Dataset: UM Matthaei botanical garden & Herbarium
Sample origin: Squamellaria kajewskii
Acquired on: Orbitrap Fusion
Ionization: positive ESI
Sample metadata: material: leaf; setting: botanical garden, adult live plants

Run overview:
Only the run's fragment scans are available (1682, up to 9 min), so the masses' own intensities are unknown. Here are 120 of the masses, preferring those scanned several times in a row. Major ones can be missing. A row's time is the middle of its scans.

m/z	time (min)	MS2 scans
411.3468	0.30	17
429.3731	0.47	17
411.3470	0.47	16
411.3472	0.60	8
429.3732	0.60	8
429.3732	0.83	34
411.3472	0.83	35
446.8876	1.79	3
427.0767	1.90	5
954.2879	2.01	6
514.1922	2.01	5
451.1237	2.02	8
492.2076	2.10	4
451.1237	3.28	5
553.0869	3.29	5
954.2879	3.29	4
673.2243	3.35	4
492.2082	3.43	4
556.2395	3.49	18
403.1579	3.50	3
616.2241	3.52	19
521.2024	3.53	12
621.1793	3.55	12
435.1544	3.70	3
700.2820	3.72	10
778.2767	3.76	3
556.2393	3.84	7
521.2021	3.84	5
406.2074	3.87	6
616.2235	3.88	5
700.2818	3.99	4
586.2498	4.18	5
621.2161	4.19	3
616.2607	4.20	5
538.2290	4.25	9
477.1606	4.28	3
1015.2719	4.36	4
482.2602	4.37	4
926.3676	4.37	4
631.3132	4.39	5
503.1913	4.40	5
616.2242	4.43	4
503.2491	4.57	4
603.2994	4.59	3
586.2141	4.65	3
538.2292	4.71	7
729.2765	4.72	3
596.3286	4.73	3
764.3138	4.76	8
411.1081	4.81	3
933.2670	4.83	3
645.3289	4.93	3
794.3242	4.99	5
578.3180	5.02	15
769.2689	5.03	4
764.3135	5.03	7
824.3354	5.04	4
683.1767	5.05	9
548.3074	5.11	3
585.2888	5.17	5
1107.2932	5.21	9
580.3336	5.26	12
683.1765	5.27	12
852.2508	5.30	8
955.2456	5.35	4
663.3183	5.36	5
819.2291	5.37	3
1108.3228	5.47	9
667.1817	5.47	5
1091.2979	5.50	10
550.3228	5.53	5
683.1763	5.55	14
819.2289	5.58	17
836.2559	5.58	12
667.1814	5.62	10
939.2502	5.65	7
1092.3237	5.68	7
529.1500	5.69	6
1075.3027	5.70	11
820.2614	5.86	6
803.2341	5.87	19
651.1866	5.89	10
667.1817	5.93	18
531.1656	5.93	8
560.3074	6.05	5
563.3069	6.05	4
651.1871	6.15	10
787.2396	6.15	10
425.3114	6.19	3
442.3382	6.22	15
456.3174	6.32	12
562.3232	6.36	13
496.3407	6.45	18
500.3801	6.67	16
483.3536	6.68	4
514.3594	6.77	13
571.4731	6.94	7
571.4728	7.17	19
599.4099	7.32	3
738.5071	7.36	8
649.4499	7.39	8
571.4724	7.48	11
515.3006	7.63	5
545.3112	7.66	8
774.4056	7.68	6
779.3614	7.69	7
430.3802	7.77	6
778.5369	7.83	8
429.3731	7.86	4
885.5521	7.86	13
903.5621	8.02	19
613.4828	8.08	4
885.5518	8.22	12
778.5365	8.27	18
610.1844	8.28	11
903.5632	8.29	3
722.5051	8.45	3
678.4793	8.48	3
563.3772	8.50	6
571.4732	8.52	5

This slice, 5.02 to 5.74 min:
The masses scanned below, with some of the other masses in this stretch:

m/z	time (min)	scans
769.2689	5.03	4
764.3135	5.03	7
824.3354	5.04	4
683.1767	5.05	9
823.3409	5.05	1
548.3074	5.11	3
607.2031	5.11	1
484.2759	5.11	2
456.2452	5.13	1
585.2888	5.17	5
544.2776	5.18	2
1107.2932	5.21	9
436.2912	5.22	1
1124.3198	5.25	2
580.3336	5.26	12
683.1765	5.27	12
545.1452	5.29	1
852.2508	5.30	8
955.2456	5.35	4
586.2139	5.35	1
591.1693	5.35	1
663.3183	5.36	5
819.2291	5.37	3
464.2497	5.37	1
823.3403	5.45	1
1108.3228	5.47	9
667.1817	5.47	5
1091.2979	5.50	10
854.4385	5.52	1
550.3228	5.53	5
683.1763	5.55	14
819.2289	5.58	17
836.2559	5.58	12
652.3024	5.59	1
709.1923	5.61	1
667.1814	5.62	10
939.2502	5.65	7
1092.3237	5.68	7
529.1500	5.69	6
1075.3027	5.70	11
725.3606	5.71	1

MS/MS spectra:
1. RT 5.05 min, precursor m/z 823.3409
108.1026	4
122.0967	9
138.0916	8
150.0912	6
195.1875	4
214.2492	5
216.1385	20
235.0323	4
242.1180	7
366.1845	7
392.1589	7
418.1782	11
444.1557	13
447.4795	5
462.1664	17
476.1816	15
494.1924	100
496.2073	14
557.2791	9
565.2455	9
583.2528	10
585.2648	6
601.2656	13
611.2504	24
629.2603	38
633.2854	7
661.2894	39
C41H51N4O14+; most likely C41H50N4O14 as [M+H]+. No structure assigned.
Annotated peaks:
- m/z 122.0967 C8H12N+
- m/z 138.0916 C8H12NO+
- m/z 150.0912 C9H12NO+
- m/z 216.1385 C14H18NO+
- m/z 242.1180 C15H16NO2+
- m/z 444.1557 C25H22N3O5+
- m/z 462.1664 C25H24N3O6+
- m/z 476.1816 C26H26N3O6+
- m/z 494.1924 C26H28N3O7+
- m/z 496.2073 C26H30N3O7+
- m/z 565.2455 C33H33N4O5+

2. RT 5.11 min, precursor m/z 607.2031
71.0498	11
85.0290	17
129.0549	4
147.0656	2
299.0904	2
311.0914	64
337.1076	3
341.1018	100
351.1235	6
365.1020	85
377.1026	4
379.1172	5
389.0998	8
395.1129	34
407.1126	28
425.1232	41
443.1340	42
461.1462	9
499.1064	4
C29H34O14, seen as [M+H]+. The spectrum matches embinin, COc1ccc(-c2cc(=O)c3c(O)c(C4OC(CO)C(O)C(O)C4OC4OC(C)C(O)C(O)C4O)c(OC)cc3o2)cc1 (MSI level 2). Stereochemistry is not determined.
Annotated peaks:
- m/z 71.0498 C4H7O+
- m/z 85.0290 C4H5O2+
- m/z 129.0549 C6H9O3+
- m/z 311.0914 C18H15O5+
- m/z 337.1076 C20H17O5+
- m/z 341.1018 C19H17O6+
- m/z 351.1235 C21H19O5+
- m/z 365.1020 C21H17O6+
- m/z 379.1172 C22H19O6+
- m/z 395.1129 C22H19O7+
- m/z 425.1232 C23H21O8+
- m/z 443.1340 C23H23O9+

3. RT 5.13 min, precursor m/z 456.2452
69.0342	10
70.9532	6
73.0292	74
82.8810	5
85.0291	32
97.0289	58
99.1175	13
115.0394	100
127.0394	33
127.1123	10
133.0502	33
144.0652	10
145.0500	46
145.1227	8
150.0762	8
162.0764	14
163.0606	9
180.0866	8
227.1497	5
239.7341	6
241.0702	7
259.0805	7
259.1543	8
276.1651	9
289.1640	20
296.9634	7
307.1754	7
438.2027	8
C19H38NO11+; most likely C19H34O11 as [M+NH4]+. No structure assigned.
Annotated peaks:
- m/z 69.0342 C4H5O+
- m/z 73.0292 C3H5O2+
- m/z 85.0291 C4H5O2+
- m/z 97.0289 C5H5O2+
- m/z 99.1175 C7H15+
- m/z 115.0394 C5H7O3+
- m/z 127.0394 C6H7O3+
- m/z 127.1123 C8H15O+
- m/z 133.0502 C5H9O4+
- m/z 145.0500 C6H9O4+
- m/z 145.1227 C8H17O2+
- m/z 150.0762 C5H12NO4+
- m/z 162.0764 C6H12NO4+
- m/z 163.0606 C6H11O5+
- m/z 180.0866 C6H14NO5+
- m/z 241.0702 C11H13O6+
- m/z 259.1543 C13H23O5+
- m/z 289.1640 C14H25O6+
- m/z 307.1754 C14H27O7+

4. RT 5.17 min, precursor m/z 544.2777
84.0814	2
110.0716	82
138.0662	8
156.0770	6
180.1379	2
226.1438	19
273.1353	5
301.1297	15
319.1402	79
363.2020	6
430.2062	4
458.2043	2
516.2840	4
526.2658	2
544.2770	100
Best ion formula, uncertain: C26H42NO11+. This scan alone may not settle the call.

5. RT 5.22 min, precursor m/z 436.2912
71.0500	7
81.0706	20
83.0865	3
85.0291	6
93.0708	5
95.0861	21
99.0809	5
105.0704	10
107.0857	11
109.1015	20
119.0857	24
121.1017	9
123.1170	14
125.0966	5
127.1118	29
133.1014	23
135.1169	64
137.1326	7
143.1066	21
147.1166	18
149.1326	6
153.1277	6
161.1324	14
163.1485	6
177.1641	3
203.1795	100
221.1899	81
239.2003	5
C21H42NO8+; most likely C21H38O8 as [M+NH4]+. No structure assigned.
Annotated peaks:
- m/z 71.0500 C4H7O+
- m/z 81.0706 C6H9+
- m/z 85.0291 C4H5O2+
- m/z 93.0708 C7H9+
- m/z 95.0861 C7H11+
- m/z 99.0809 C6H11O+
- m/z 105.0704 C8H9+
- m/z 107.0857 C8H11+
- m/z 109.1015 C8H13+
- m/z 119.0857 C9H11+
- m/z 121.1017 C9H13+
- m/z 123.1170 C9H15+
- m/z 125.0966 C8H13O+
- m/z 127.1118 C8H15O+
- m/z 133.1014 C10H13+
- m/z 135.1169 C10H15+
- m/z 137.1326 C10H17+
- m/z 143.1066 C8H15O2+
- m/z 147.1166 C11H15+
- m/z 149.1326 C11H17+
- m/z 153.1277 C10H17O+
- m/z 161.1324 C12H17+
- m/z 163.1485 C12H19+
- m/z 203.1795 C15H23+
- m/z 221.1899 C15H25O+
- m/z 239.2003 C15H27O2+

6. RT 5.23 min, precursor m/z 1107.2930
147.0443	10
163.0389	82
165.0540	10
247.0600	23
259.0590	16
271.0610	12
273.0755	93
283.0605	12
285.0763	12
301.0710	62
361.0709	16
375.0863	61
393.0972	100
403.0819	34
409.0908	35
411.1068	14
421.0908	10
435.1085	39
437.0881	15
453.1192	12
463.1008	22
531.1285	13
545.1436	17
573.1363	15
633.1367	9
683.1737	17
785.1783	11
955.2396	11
Best ion formula, uncertain: C60H51O21+.
Possible structures for C60H50O21 [M+H]+ (probability):
- Oc1ccc2c(c1)OC(c1ccc(O)c(O)c1)C(O)C2c1cc2c(cc1O)OC(c1ccc(O)c(O)c1)C(O)C2c1c(O)c(C2c3ccc(O)cc3OC(c3ccc(O)c(O)c3)C2O)c(O)c2c1OC(c1ccc(O)c(O)c1)C(O)C2 0.09
- Oc1ccc2c(c1)OC(c1ccc(O)c(O)c1)C(O)C2c1cc2c(cc1O)OC(c1ccc(O)c(O)c1)C(O)C2c1c(O)c2c(c(C3c4ccc(O)cc4OC(c4ccc(O)c(O)c4)C3O)c1O)OC(c1ccc(O)c(O)c1)C(O)C2 0.05
- other 0.86
Annotated peaks:
- m/z 147.0443 C9H7O2+
- m/z 163.0389 C9H7O3+
- m/z 165.0540 C9H9O3+
- m/z 247.0600 C13H11O5+
- m/z 271.0610 C15H11O5+
- m/z 273.0755 C15H13O5+
- m/z 283.0605 C16H11O5+
- m/z 285.0763 C16H13O5+
- m/z 301.0710 C16H13O6+
- m/z 361.0709 C21H13O6+
- m/z 375.0863 C22H15O6+
- m/z 393.0972 C22H17O7+
- m/z 403.0819 C23H15O7+
- m/z 411.1068 C22H19O8+
- m/z 435.1085 C24H19O8+
- m/z 437.0881 C23H17O9+
- m/z 453.1192 C24H21O9+
- m/z 955.2396 C59H39O13+

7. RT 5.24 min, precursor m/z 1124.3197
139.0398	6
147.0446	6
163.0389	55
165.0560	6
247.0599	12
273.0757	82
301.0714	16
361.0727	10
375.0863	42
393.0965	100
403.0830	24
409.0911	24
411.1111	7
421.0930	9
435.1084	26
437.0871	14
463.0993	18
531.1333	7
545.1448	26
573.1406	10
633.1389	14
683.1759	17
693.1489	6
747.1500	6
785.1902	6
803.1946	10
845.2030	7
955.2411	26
C60H54NO21+; most likely C60H50O21 as [M+NH4]+. No structure assigned.
Possible structures for C60H50O21 [M+NH4]+ (probability):
- Oc1ccc2c(c1)OC(c1ccc(O)c(O)c1)C(O)C2c1cc2c(cc1O)OC(c1ccc(O)c(O)c1)C(O)C2c1c(O)c(C2c3ccc(O)cc3OC(c3ccc(O)c(O)c3)C2O)c(O)c2c1OC(c1ccc(O)c(O)c1)C(O)C2 0.14
- Oc1ccc2c(c1)OC(c1ccc(O)c(O)c1)C(O)C2c1cc2c(cc1O)OC(c1ccc(O)c(O)c1)C(O)C2c1cc2c(cc1O)OC(c1ccc(O)c(O)c1)C(O)C2c1c(O)cc2c(c1O)CC(O)C(c1ccc(O)c(O)c1)O2 0.07
- Oc1ccc2c(c1)OC(c1ccc(O)c(O)c1)C(O)C2c1cc2c(cc1O)OC(c1ccc(O)c(O)c1)C(O)C2c1c(O)c2c(c(C3c4ccc(O)cc4OC(c4ccc(O)c(O)c4)C3O)c1O)OC(c1ccc(O)c(O)c1)C(O)C2 0.04
- other 0.75
Annotated peaks:
- m/z 139.0398 C7H7O3+
- m/z 147.0446 C9H7O2+
- m/z 163.0389 C9H7O3+
- m/z 247.0599 C13H11O5+
- m/z 273.0757 C15H13O5+
- m/z 301.0714 C16H13O6+
- m/z 375.0863 C22H15O6+
- m/z 393.0965 C22H17O7+
- m/z 409.0911 C22H17O8+
- m/z 421.0930 C23H17O8+
- m/z 435.1084 C24H19O8+
- m/z 437.0871 C23H17O9+
- m/z 633.1389 C36H25O11+
- m/z 683.1759 C37H31O13+
- m/z 747.1500 C44H27O12+

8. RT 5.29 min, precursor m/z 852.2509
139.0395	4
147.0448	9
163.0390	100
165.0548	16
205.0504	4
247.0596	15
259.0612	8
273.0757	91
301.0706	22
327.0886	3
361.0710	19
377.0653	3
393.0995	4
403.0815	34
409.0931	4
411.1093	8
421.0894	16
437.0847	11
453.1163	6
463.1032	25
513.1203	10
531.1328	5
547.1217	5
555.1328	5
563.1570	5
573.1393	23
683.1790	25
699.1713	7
Ion formula C45H42NO16+; adduct and structure open.
Annotated peaks:
- m/z 147.0448 C9H7O2+
- m/z 163.0390 C9H7O3+
- m/z 165.0548 C9H9O3+
- m/z 247.0596 C13H11O5+
- m/z 259.0612 C14H11O5+
- m/z 273.0757 C15H13O5+
- m/z 301.0706 C16H13O6+
- m/z 361.0710 C21H13O6+
- m/z 403.0815 C23H15O7+
- m/z 463.1032 C25H19O9+
- m/z 573.1393 C31H25O11+
- m/z 683.1790 C40H29NO10+•
- m/z 699.1713 C37H31O14+

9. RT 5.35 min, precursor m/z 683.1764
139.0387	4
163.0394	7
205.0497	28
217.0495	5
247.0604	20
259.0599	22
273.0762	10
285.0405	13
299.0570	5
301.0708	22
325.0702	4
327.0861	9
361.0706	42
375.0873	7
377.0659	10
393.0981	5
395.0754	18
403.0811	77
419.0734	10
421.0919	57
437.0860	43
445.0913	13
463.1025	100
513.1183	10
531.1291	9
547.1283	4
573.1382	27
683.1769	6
C37H31O13+; most likely C37H30O13 as [M+H]+. No structure assigned. This scan alone may not settle the call.
Annotated peaks:
- m/z 139.0387 C7H7O3+
- m/z 163.0394 C9H7O3+
- m/z 205.0497 C11H9O4+
- m/z 217.0495 C12H9O4+
- m/z 247.0604 C13H11O5+
- m/z 259.0599 C14H11O5+
- m/z 273.0762 C15H13O5+
- m/z 285.0405 C15H9O6+
- m/z 301.0708 C16H13O6+
- m/z 325.0702 C18H13O6+
- m/z 327.0861 C18H15O6+
- m/z 361.0706 C21H13O6+
- m/z 375.0873 C22H15O6+
- m/z 377.0659 C21H13O7+
- m/z 393.0981 C22H17O7+
- m/z 395.0754 C21H15O8+
- m/z 403.0811 C23H15O7+
- m/z 421.0919 C23H17O8+
- m/z 437.0860 C23H17O9+
- m/z 445.0913 C25H17O8+
- m/z 463.1025 C25H19O9+
- m/z 513.1183 C29H21O9+
- m/z 531.1291 C29H23O10+
- m/z 573.1382 C31H25O11+
- m/z 683.1769 C37H31O13+ precursor

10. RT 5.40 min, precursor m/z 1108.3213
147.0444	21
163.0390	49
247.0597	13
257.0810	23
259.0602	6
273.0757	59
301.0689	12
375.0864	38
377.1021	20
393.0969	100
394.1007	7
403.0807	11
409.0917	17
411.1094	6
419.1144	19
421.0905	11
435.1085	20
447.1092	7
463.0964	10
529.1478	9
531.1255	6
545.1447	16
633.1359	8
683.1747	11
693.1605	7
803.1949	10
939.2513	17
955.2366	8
C50H59O28+; most likely C50H58O28 as [M+H]+. No structure assigned. Likely class: Flavonoids. What was isolated is the M+1 isotope of that ion.

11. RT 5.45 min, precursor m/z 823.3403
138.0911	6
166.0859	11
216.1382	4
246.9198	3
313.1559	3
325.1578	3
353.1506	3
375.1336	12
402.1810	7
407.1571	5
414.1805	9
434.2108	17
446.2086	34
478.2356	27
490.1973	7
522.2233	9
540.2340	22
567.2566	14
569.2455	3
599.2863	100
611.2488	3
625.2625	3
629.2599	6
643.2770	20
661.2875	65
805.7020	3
C41H51N4O14+; most likely C41H50N4O14 as [M+H]+. No structure assigned. Likely class: Tetrapyrroles and derivatives.
Annotated peaks:
- m/z 138.0911 C8H12NO+
- m/z 166.0859 C9H12NO2+
- m/z 216.1382 C14H18NO+
- m/z 375.1336 C22H19N2O4+
- m/z 402.1810 C24H24N3O3+
- m/z 407.1571 C18H23N4O7+
- m/z 414.1805 C25H24N3O3+
- m/z 446.2086 C26H28N3O4+
- m/z 490.1973 C27H28N3O6+
- m/z 522.2233 C28H32N3O7+
- m/z 540.2340 C28H34N3O8+
- m/z 567.2566 C27H39N2O11+
- m/z 643.2770 C35H39N4O8+
- m/z 661.2875 C35H41N4O9+

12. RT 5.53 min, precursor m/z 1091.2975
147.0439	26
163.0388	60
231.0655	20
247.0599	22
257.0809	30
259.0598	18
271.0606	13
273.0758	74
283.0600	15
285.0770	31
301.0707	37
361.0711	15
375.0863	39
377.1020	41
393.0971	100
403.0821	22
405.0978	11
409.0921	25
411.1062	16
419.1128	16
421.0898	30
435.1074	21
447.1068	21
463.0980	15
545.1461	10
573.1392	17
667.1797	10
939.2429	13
No annotation.

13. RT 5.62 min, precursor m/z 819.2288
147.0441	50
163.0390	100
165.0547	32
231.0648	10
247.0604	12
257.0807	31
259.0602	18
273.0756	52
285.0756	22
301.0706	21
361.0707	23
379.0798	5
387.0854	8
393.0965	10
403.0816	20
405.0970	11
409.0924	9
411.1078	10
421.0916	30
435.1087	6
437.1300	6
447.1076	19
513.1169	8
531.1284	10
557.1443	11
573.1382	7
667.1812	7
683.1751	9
C45H39O15+; most likely C45H38O15 as [M+H]+. No structure assigned.
Possible structures for C45H38O15 [M+H]+ (probability):
- Oc1ccc(C2c3c(O)c(C4CC(c5ccc(O)c(O)c5)Oc5cc(O)ccc54)c4c(c3OC(c3ccc(O)c(O)c3)C2O)CC(O)C(c2ccc(O)c(O)c2)O4)c(O)c1 (in silico) 0.07
- Oc1ccc(C2c3c4c(c(O)c(C5CC(c6ccc(O)c(O)c6)Oc6cc(O)ccc65)c3OC(c3ccc(O)c(O)c3)C2O)CC(O)C(c2ccc(O)c(O)c2)O4)c(O)c1 (in silico) 0.03
- other 0.90
Annotated peaks:
- m/z 147.0441 C9H7O2+
- m/z 163.0390 C9H7O3+
- m/z 165.0547 C9H9O3+
- m/z 231.0648 C13H11O4+
- m/z 247.0604 C13H11O5+
- m/z 257.0807 C15H13O4+
- m/z 259.0602 C14H11O5+
- m/z 273.0756 C15H13O5+
- m/z 285.0756 C16H13O5+
- m/z 301.0706 C16H13O6+
- m/z 361.0707 C21H13O6+
- m/z 393.0965 C22H17O7+
- m/z 403.0816 C23H15O7+
- m/z 405.0970 C23H17O7+
- m/z 409.0924 C22H17O8+
- m/z 411.1078 C22H19O8+
- m/z 421.0916 C23H17O8+
- m/z 435.1087 C24H19O8+
- m/z 437.1300 C17H25O13+
- m/z 447.1076 C25H19O8+
- m/z 513.1169 C29H21O9+
- m/z 531.1284 C29H23O10+
- m/z 557.1443 C31H25O10+
- m/z 573.1382 C31H25O11+
- m/z 667.1812 C37H31O12+
- m/z 683.1751 C37H31O13+

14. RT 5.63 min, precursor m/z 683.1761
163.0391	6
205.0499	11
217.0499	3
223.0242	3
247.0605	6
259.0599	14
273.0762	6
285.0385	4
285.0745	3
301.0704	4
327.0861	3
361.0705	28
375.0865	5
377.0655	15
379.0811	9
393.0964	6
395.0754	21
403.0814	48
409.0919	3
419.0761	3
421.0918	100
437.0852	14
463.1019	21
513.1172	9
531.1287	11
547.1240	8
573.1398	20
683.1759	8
Tentative formulas, best first: C37H31O13+ 0.54. Top candidate: [M+H]+ of C37H30O13. If C37H31O13+: peaks explained: 573.1398 C31H25O11+, 547.1240 C29H23O11+, 531.1287 C29H23O10+, 513.1172 C29H21O9+, 463.1019 C25H19O9+, 421.0918 C23H17O8+, 403.0814 C23H15O7+, 395.0754 C21H15O8+, 393.0964 C22H17O7+, 379.0811 C21H15O7+, 377.0655 C21H13O7+, 375.0865 C22H15O6+, 361.0705 C21H13O6+, 301.0704 C16H13O6+, 273.0762 C15H13O5+, 259.0599 C14H11O5+, 247.0605 C13H11O5+, 205.0499 C11H9O4+, 163.0391 C9H7O3+.

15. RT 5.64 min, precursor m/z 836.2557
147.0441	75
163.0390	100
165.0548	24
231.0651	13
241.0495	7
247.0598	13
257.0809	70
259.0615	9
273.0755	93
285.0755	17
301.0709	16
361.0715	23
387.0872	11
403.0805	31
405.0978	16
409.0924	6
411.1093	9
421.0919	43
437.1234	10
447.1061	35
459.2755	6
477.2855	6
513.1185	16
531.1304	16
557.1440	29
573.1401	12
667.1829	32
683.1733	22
Comes out with scan 13, and together they fit one molecule, C45H38O15, as [M+H]+ there and [M+NH4]+ here. That would make the ion C45H42NO15+.
Possible structures for C45H38O15 [M+NH4]+ (probability):
- Oc1ccc(C2c3c(O)c(C4CC(c5ccc(O)c(O)c5)Oc5cc(O)ccc54)c4c(c3OC(c3ccc(O)c(O)c3)C2O)CC(O)C(c2ccc(O)c(O)c2)O4)c(O)c1 (in silico) 0.07
- Oc1ccc(C2c3c4c(c(O)c(C5CC(c6ccc(O)c(O)c6)Oc6cc(O)ccc65)c3OC(c3ccc(O)c(O)c3)C2O)CC(O)C(c2ccc(O)c(O)c2)O4)c(O)c1 (in silico) 0.04
- other 0.89
Annotated peaks:
- m/z 147.0441 C9H7O2+
- m/z 163.0390 C9H7O3+
- m/z 165.0548 C9H9O3+
- m/z 231.0651 C13H11O4+
- m/z 241.0495 C14H9O4+
- m/z 247.0598 C13H11O5+
- m/z 257.0809 C15H13O4+
- m/z 273.0755 C15H13O5+
- m/z 285.0755 C16H13O5+
- m/z 301.0709 C16H13O6+
- m/z 361.0715 C21H13O6+
- m/z 387.0872 C23H15O6+
- m/z 403.0805 C23H15O7+
- m/z 405.0978 C23H17O7+
- m/z 409.0924 C22H17O8+
- m/z 421.0919 C23H17O8+
- m/z 437.1234 C24H21O8+
- m/z 513.1185 C29H21O9+
- m/z 531.1304 C29H23O10+
- m/z 557.1440 C31H25O10+
- m/z 573.1401 C31H25O11+
- m/z 667.1829 C37H31O12+

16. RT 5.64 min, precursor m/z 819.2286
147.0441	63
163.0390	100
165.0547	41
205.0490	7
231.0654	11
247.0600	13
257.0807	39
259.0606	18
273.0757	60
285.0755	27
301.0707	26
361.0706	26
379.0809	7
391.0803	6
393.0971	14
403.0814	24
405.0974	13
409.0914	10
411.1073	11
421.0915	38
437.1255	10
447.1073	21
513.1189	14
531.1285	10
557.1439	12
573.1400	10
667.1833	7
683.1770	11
C45H39O15+; most likely C45H38O15 as [M+H]+. No structure assigned.
Possible structures for C45H38O15 [M+H]+ (probability):
- Oc1ccc(C2c3c(O)c(C4CC(c5ccc(O)c(O)c5)Oc5cc(O)ccc54)c4c(c3OC(c3ccc(O)c(O)c3)C2O)CC(O)C(c2ccc(O)c(O)c2)O4)c(O)c1 (in silico) 0.07
- Oc1ccc(C2c3c4c(c(O)c(C5CC(c6ccc(O)c(O)c6)Oc6cc(O)ccc65)c3OC(c3ccc(O)c(O)c3)C2O)CC(O)C(c2ccc(O)c(O)c2)O4)c(O)c1 (in silico) 0.03
- other 0.90
Annotated peaks:
- m/z 147.0441 C9H7O2+
- m/z 163.0390 C9H7O3+
- m/z 165.0547 C9H9O3+
- m/z 205.0490 C11H9O4+
- m/z 231.0654 C13H11O4+
- m/z 247.0600 C13H11O5+
- m/z 257.0807 C15H13O4+
- m/z 259.0606 C14H11O5+
- m/z 273.0757 C15H13O5+
- m/z 285.0755 C16H13O5+
- m/z 301.0707 C16H13O6+
- m/z 361.0706 C21H13O6+
- m/z 379.0809 C21H15O7+
- m/z 393.0971 C22H17O7+
- m/z 403.0814 C23H15O7+
- m/z 405.0974 C23H17O7+
- m/z 409.0914 C22H17O8+
- m/z 411.1073 C22H19O8+
- m/z 421.0915 C23H17O8+
- m/z 447.1073 C25H19O8+
- m/z 513.1189 C29H21O9+
- m/z 531.1285 C29H23O10+
- m/z 557.1439 C31H25O10+
- m/z 573.1400 C31H25O11+
- m/z 667.1833 C37H31O12+
- m/z 683.1770 C37H31O13+

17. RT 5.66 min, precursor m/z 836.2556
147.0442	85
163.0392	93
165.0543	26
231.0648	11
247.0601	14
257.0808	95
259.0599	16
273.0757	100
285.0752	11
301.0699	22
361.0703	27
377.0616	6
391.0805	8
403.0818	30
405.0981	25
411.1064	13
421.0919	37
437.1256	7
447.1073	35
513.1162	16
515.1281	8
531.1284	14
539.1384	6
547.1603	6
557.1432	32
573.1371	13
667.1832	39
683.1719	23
Appears at about the same time as scan 13, and together they fit one molecule, C45H38O15, as [M+H]+ there and [M+NH4]+ here. The ion is then C45H42NO15+.
Possible structures for C45H38O15 [M+NH4]+ (probability):
- Oc1ccc(C2c3c(O)c(C4CC(c5ccc(O)c(O)c5)Oc5cc(O)ccc54)c4c(c3OC(c3ccc(O)c(O)c3)C2O)CC(O)C(c2ccc(O)c(O)c2)O4)c(O)c1 (in silico) 0.07
- Oc1ccc(C2c3c4c(c(O)c(C5CC(c6ccc(O)c(O)c6)Oc6cc(O)ccc65)c3OC(c3ccc(O)c(O)c3)C2O)CC(O)C(c2ccc(O)c(O)c2)O4)c(O)c1 (in silico) 0.04
- other 0.89
Annotated peaks:
- m/z 147.0442 C9H7O2+
- m/z 163.0392 C9H7O3+
- m/z 165.0543 C9H9O3+
- m/z 231.0648 C13H11O4+
- m/z 247.0601 C13H11O5+
- m/z 257.0808 C15H13O4+
- m/z 259.0599 C14H11O5+
- m/z 273.0757 C15H13O5+
- m/z 285.0752 C16H13O5+
- m/z 361.0703 C21H13O6+
- m/z 391.0805 C22H15O7+
- m/z 403.0818 C23H15O7+
- m/z 405.0981 C23H17O7+
- m/z 421.0919 C23H17O8+
- m/z 447.1073 C25H19O8+
- m/z 531.1284 C29H23O10+
- m/z 539.1384 C24H27O14+
- m/z 547.1603 C30H27O10+
- m/z 557.1432 C31H25O10+
- m/z 667.1832 C37H31O12+

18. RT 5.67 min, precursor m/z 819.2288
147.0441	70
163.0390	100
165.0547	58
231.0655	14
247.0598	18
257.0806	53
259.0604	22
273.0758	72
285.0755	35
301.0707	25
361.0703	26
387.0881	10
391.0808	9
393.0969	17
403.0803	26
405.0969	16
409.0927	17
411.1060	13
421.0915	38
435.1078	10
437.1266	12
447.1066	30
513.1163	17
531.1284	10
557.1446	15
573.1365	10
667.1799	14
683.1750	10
C45H39O15+; most likely C45H38O15 as [M+H]+. No structure assigned.
Possible structures for C45H38O15 [M+H]+ (probability):
- Oc1ccc(C2c3c(O)c(C4CC(c5ccc(O)c(O)c5)Oc5cc(O)ccc54)c4c(c3OC(c3ccc(O)c(O)c3)C2O)CC(O)C(c2ccc(O)c(O)c2)O4)c(O)c1 (in silico) 0.07
- Oc1ccc(C2c3c4c(c(O)c(C5CC(c6ccc(O)c(O)c6)Oc6cc(O)ccc65)c3OC(c3ccc(O)c(O)c3)C2O)CC(O)C(c2ccc(O)c(O)c2)O4)c(O)c1 (in silico) 0.03
- other 0.90
Annotated peaks:
- m/z 147.0441 C9H7O2+
- m/z 163.0390 C9H7O3+
- m/z 165.0547 C9H9O3+
- m/z 231.0655 C13H11O4+
- m/z 247.0598 C13H11O5+
- m/z 257.0806 C15H13O4+
- m/z 259.0604 C14H11O5+
- m/z 273.0758 C15H13O5+
- m/z 285.0755 C16H13O5+
- m/z 301.0707 C16H13O6+
- m/z 361.0703 C21H13O6+
- m/z 391.0808 C22H15O7+
- m/z 393.0969 C22H17O7+
- m/z 405.0969 C23H17O7+
- m/z 409.0927 C22H17O8+
- m/z 421.0915 C23H17O8+
- m/z 435.1078 C24H19O8+
- m/z 447.1066 C25H19O8+
- m/z 531.1284 C29H23O10+
- m/z 557.1446 C31H25O10+
- m/z 667.1799 C37H31O12+
- m/z 683.1750 C37H31O13+

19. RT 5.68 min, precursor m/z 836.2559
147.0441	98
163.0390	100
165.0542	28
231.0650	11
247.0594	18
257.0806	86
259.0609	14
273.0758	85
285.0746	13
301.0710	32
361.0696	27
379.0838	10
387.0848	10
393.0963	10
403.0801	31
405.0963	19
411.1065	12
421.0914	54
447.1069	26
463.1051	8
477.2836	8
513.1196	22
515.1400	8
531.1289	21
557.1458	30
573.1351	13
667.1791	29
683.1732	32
Comes out with scan 13, and together they fit one molecule, C45H38O15, as [M+H]+ there and [M+NH4]+ here. That would make the ion C45H42NO15+.
Possible structures for C45H38O15 [M+NH4]+ (probability):
- Oc1ccc(C2c3c(O)c(C4CC(c5ccc(O)c(O)c5)Oc5cc(O)ccc54)c4c(c3OC(c3ccc(O)c(O)c3)C2O)CC(O)C(c2ccc(O)c(O)c2)O4)c(O)c1 (in silico) 0.07
- Oc1ccc(C2c3c4c(c(O)c(C5CC(c6ccc(O)c(O)c6)Oc6cc(O)ccc65)c3OC(c3ccc(O)c(O)c3)C2O)CC(O)C(c2ccc(O)c(O)c2)O4)c(O)c1 (in silico) 0.04
- other 0.89
Annotated peaks:
- m/z 147.0441 C9H7O2+
- m/z 163.0390 C9H7O3+
- m/z 165.0542 C9H9O3+
- m/z 231.0650 C13H11O4+
- m/z 247.0594 C13H11O5+
- m/z 257.0806 C15H13O4+
- m/z 259.0609 C14H11O5+
- m/z 273.0758 C15H13O5+
- m/z 301.0710 C16H13O6+
- m/z 379.0838 C24H13NO4+•
- m/z 393.0963 C22H17O7+
- m/z 405.0963 C23H17O7+
- m/z 421.0914 C23H17O8+
- m/z 447.1069 C25H19O8+
- m/z 513.1196 C29H21O9+
- m/z 515.1400 C22H27O14+
- m/z 531.1289 C29H23O10+
- m/z 557.1458 C31H25O10+

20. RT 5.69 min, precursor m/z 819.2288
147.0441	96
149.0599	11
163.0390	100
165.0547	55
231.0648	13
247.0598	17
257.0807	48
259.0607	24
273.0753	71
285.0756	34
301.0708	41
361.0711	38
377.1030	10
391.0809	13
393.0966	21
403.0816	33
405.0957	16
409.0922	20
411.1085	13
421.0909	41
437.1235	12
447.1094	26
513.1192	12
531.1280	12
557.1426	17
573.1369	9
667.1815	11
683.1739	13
C45H39O15+; most likely C45H38O15 as [M+H]+. No structure assigned.
Possible structures for C45H38O15 [M+H]+ (probability):
- Oc1ccc(C2c3c(O)c(C4CC(c5ccc(O)c(O)c5)Oc5cc(O)ccc54)c4c(c3OC(c3ccc(O)c(O)c3)C2O)CC(O)C(c2ccc(O)c(O)c2)O4)c(O)c1 (in silico) 0.07
- Oc1ccc(C2c3c4c(c(O)c(C5CC(c6ccc(O)c(O)c6)Oc6cc(O)ccc65)c3OC(c3ccc(O)c(O)c3)C2O)CC(O)C(c2ccc(O)c(O)c2)O4)c(O)c1 (in silico) 0.03
- other 0.90
Annotated peaks:
- m/z 147.0441 C9H7O2+
- m/z 149.0599 C9H9O2+
- m/z 163.0390 C9H7O3+
- m/z 165.0547 C9H9O3+
- m/z 231.0648 C13H11O4+
- m/z 247.0598 C13H11O5+
- m/z 257.0807 C15H13O4+
- m/z 259.0607 C14H11O5+
- m/z 273.0753 C15H13O5+
- m/z 285.0756 C16H13O5+
- m/z 301.0708 C16H13O6+
- m/z 361.0711 C21H13O6+
- m/z 377.1030 C22H17O6+
- m/z 391.0809 C22H15O7+
- m/z 393.0966 C22H17O7+
- m/z 403.0816 C23H15O7+
- m/z 409.0922 C22H17O8+
- m/z 411.1085 C22H19O8+
- m/z 437.1235 C24H21O8+
- m/z 513.1192 C29H21O9+
- m/z 531.1280 C29H23O10+
- m/z 667.1815 C37H31O12+

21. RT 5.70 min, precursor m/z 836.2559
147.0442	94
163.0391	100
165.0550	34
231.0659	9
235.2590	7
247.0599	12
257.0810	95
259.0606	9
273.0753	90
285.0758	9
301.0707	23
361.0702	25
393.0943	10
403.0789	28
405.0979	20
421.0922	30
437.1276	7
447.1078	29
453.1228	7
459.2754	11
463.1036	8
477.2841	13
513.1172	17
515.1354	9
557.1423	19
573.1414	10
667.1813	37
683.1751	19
Elutes with scan 13, and together they fit one molecule, C45H38O15, as [M+H]+ there and [M+NH4]+ here. That would make the ion C45H42NO15+.
Possible structures for C45H38O15 [M+NH4]+ (probability):
- Oc1ccc(C2c3c(O)c(C4CC(c5ccc(O)c(O)c5)Oc5cc(O)ccc54)c4c(c3OC(c3ccc(O)c(O)c3)C2O)CC(O)C(c2ccc(O)c(O)c2)O4)c(O)c1 (in silico) 0.07
- Oc1ccc(C2c3c4c(c(O)c(C5CC(c6ccc(O)c(O)c6)Oc6cc(O)ccc65)c3OC(c3ccc(O)c(O)c3)C2O)CC(O)C(c2ccc(O)c(O)c2)O4)c(O)c1 (in silico) 0.04
- other 0.89
Annotated peaks:
- m/z 147.0442 C9H7O2+
- m/z 163.0391 C9H7O3+
- m/z 165.0550 C9H9O3+
- m/z 231.0659 C13H11O4+
- m/z 247.0599 C13H11O5+
- m/z 257.0810 C15H13O4+
- m/z 259.0606 C14H11O5+
- m/z 273.0753 C15H13O5+
- m/z 285.0758 C16H13O5+
- m/z 301.0707 C16H13O6+
- m/z 361.0702 C21H13O6+
- m/z 405.0979 C23H17O7+
- m/z 421.0922 C23H17O8+
- m/z 447.1078 C25H19O8+
- m/z 463.1036 C25H19O9+
- m/z 513.1172 C29H21O9+
- m/z 515.1354 C29H23O9+
- m/z 573.1414 C34H23NO8+•
- m/z 667.1813 C37H31O12+
- m/z 683.1751 C37H31O13+

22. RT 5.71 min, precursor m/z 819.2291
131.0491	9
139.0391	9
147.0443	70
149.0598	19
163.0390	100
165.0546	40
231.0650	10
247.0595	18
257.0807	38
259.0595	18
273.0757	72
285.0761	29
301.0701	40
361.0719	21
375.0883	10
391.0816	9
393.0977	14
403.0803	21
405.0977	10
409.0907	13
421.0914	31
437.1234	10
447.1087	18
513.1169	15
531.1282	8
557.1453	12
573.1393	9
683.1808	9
C45H39O15+; most likely C45H38O15 as [M+H]+. No structure assigned.
Possible structures for C45H38O15 [M+H]+ (probability):
- Oc1ccc(C2c3c(O)c(C4CC(c5ccc(O)c(O)c5)Oc5cc(O)ccc54)c4c(c3OC(c3ccc(O)c(O)c3)C2O)CC(O)C(c2ccc(O)c(O)c2)O4)c(O)c1 (in silico) 0.07
- Oc1ccc(C2c3c4c(c(O)c(C5CC(c6ccc(O)c(O)c6)Oc6cc(O)ccc65)c3OC(c3ccc(O)c(O)c3)C2O)CC(O)C(c2ccc(O)c(O)c2)O4)c(O)c1 (in silico) 0.03
- other 0.90
Annotated peaks:
- m/z 131.0491 C9H7O+
- m/z 139.0391 C7H7O3+
- m/z 147.0443 C9H7O2+
- m/z 149.0598 C9H9O2+
- m/z 163.0390 C9H7O3+
- m/z 165.0546 C9H9O3+
- m/z 231.0650 C13H11O4+
- m/z 247.0595 C13H11O5+
- m/z 257.0807 C15H13O4+
- m/z 259.0595 C14H11O5+
- m/z 273.0757 C15H13O5+
- m/z 285.0761 C16H13O5+
- m/z 301.0701 C16H13O6+
- m/z 361.0719 C21H13O6+
- m/z 391.0816 C22H15O7+
- m/z 393.0977 C22H17O7+
- m/z 405.0977 C23H17O7+
- m/z 421.0914 C23H17O8+
- m/z 437.1234 C24H21O8+
- m/z 447.1087 C25H19O8+
- m/z 513.1169 C29H21O9+
- m/z 531.1282 C29H23O10+
- m/z 557.1453 C31H25O10+
- m/z 573.1393 C31H25O11+

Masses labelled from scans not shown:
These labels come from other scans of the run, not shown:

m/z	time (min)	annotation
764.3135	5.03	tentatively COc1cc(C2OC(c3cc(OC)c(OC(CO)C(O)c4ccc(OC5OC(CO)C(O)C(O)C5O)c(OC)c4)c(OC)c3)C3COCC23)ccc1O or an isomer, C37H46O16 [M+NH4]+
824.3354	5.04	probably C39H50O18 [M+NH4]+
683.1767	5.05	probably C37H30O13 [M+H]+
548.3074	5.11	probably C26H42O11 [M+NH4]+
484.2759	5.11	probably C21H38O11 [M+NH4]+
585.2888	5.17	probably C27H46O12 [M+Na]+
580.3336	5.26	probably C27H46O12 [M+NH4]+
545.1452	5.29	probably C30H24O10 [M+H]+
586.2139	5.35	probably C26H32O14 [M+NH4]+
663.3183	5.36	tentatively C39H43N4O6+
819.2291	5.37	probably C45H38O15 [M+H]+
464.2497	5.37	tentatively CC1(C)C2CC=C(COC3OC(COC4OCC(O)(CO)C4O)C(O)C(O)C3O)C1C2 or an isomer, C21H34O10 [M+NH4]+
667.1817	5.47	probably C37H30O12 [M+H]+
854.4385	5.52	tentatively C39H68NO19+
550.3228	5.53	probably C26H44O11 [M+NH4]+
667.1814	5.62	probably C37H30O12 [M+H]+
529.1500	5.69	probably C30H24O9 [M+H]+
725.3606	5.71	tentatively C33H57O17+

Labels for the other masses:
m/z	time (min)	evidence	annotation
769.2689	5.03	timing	probably [M+Na]+ of the molecule that gives 764.3135 (C37H46O16)
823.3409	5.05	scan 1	probably C41H50N4O14 [M+H]+
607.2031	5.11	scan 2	putatively embinin or an isomer, C29H34O14 [M+H]+
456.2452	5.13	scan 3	probably C19H34O11 [M+NH4]+
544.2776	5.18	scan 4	tentatively C26H42NO11+
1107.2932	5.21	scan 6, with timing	probably [M+H]+ of the molecule that gives 1124.3198 (C60H50O21)
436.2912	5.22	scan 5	probably C21H38O8 [M+NH4]+
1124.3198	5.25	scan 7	probably C60H50O21 [M+NH4]+
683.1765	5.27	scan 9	probably C37H30O13 [M+H]+
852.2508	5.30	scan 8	C45H42NO16+
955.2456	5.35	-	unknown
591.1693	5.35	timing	probably [M+Na]+ of the molecule that gives 586.2139 (C26H32O14)
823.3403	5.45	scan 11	probably C41H50N4O14 [M+H]+
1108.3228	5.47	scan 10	perhaps an isotope peak of C50H59O28+
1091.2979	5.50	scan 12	unknown
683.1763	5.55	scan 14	unknown
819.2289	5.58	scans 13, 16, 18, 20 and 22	probably C45H38O15 [M+H]+
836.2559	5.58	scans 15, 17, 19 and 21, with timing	probably [M+NH4]+ of the molecule that gives 819.2289 (C45H38O15)
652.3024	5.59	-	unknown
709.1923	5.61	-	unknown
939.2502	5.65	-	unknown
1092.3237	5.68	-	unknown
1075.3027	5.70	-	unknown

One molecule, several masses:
- At 5.03 min, 2 masses probably come from one molecule, tentatively COc1cc(C2OC(c3cc(OC)c(OC(CO)C(O)c4ccc(OC5OC(CO)C(O)C(O)C5O)c(OC)c4)c(OC)c3)C3COCC23)ccc1O or an isomer (C37H46O16): 764.3135 [M+NH4]+ and 769.2689 [M+Na]+.
- At 5.25 min, 2 masses probably come from one molecule, C60H50O21: 1124.3198 [M+NH4]+ and 1107.2932 [M+H]+.
- At 5.35 min, 2 masses probably come from one molecule, C26H32O14: 586.2139 [M+NH4]+ and 591.1693 [M+Na]+.
- At 5.58 min, 2 masses probably come from one molecule, C45H38O15: 819.2289 [M+H]+ and 836.2559 [M+NH4]+.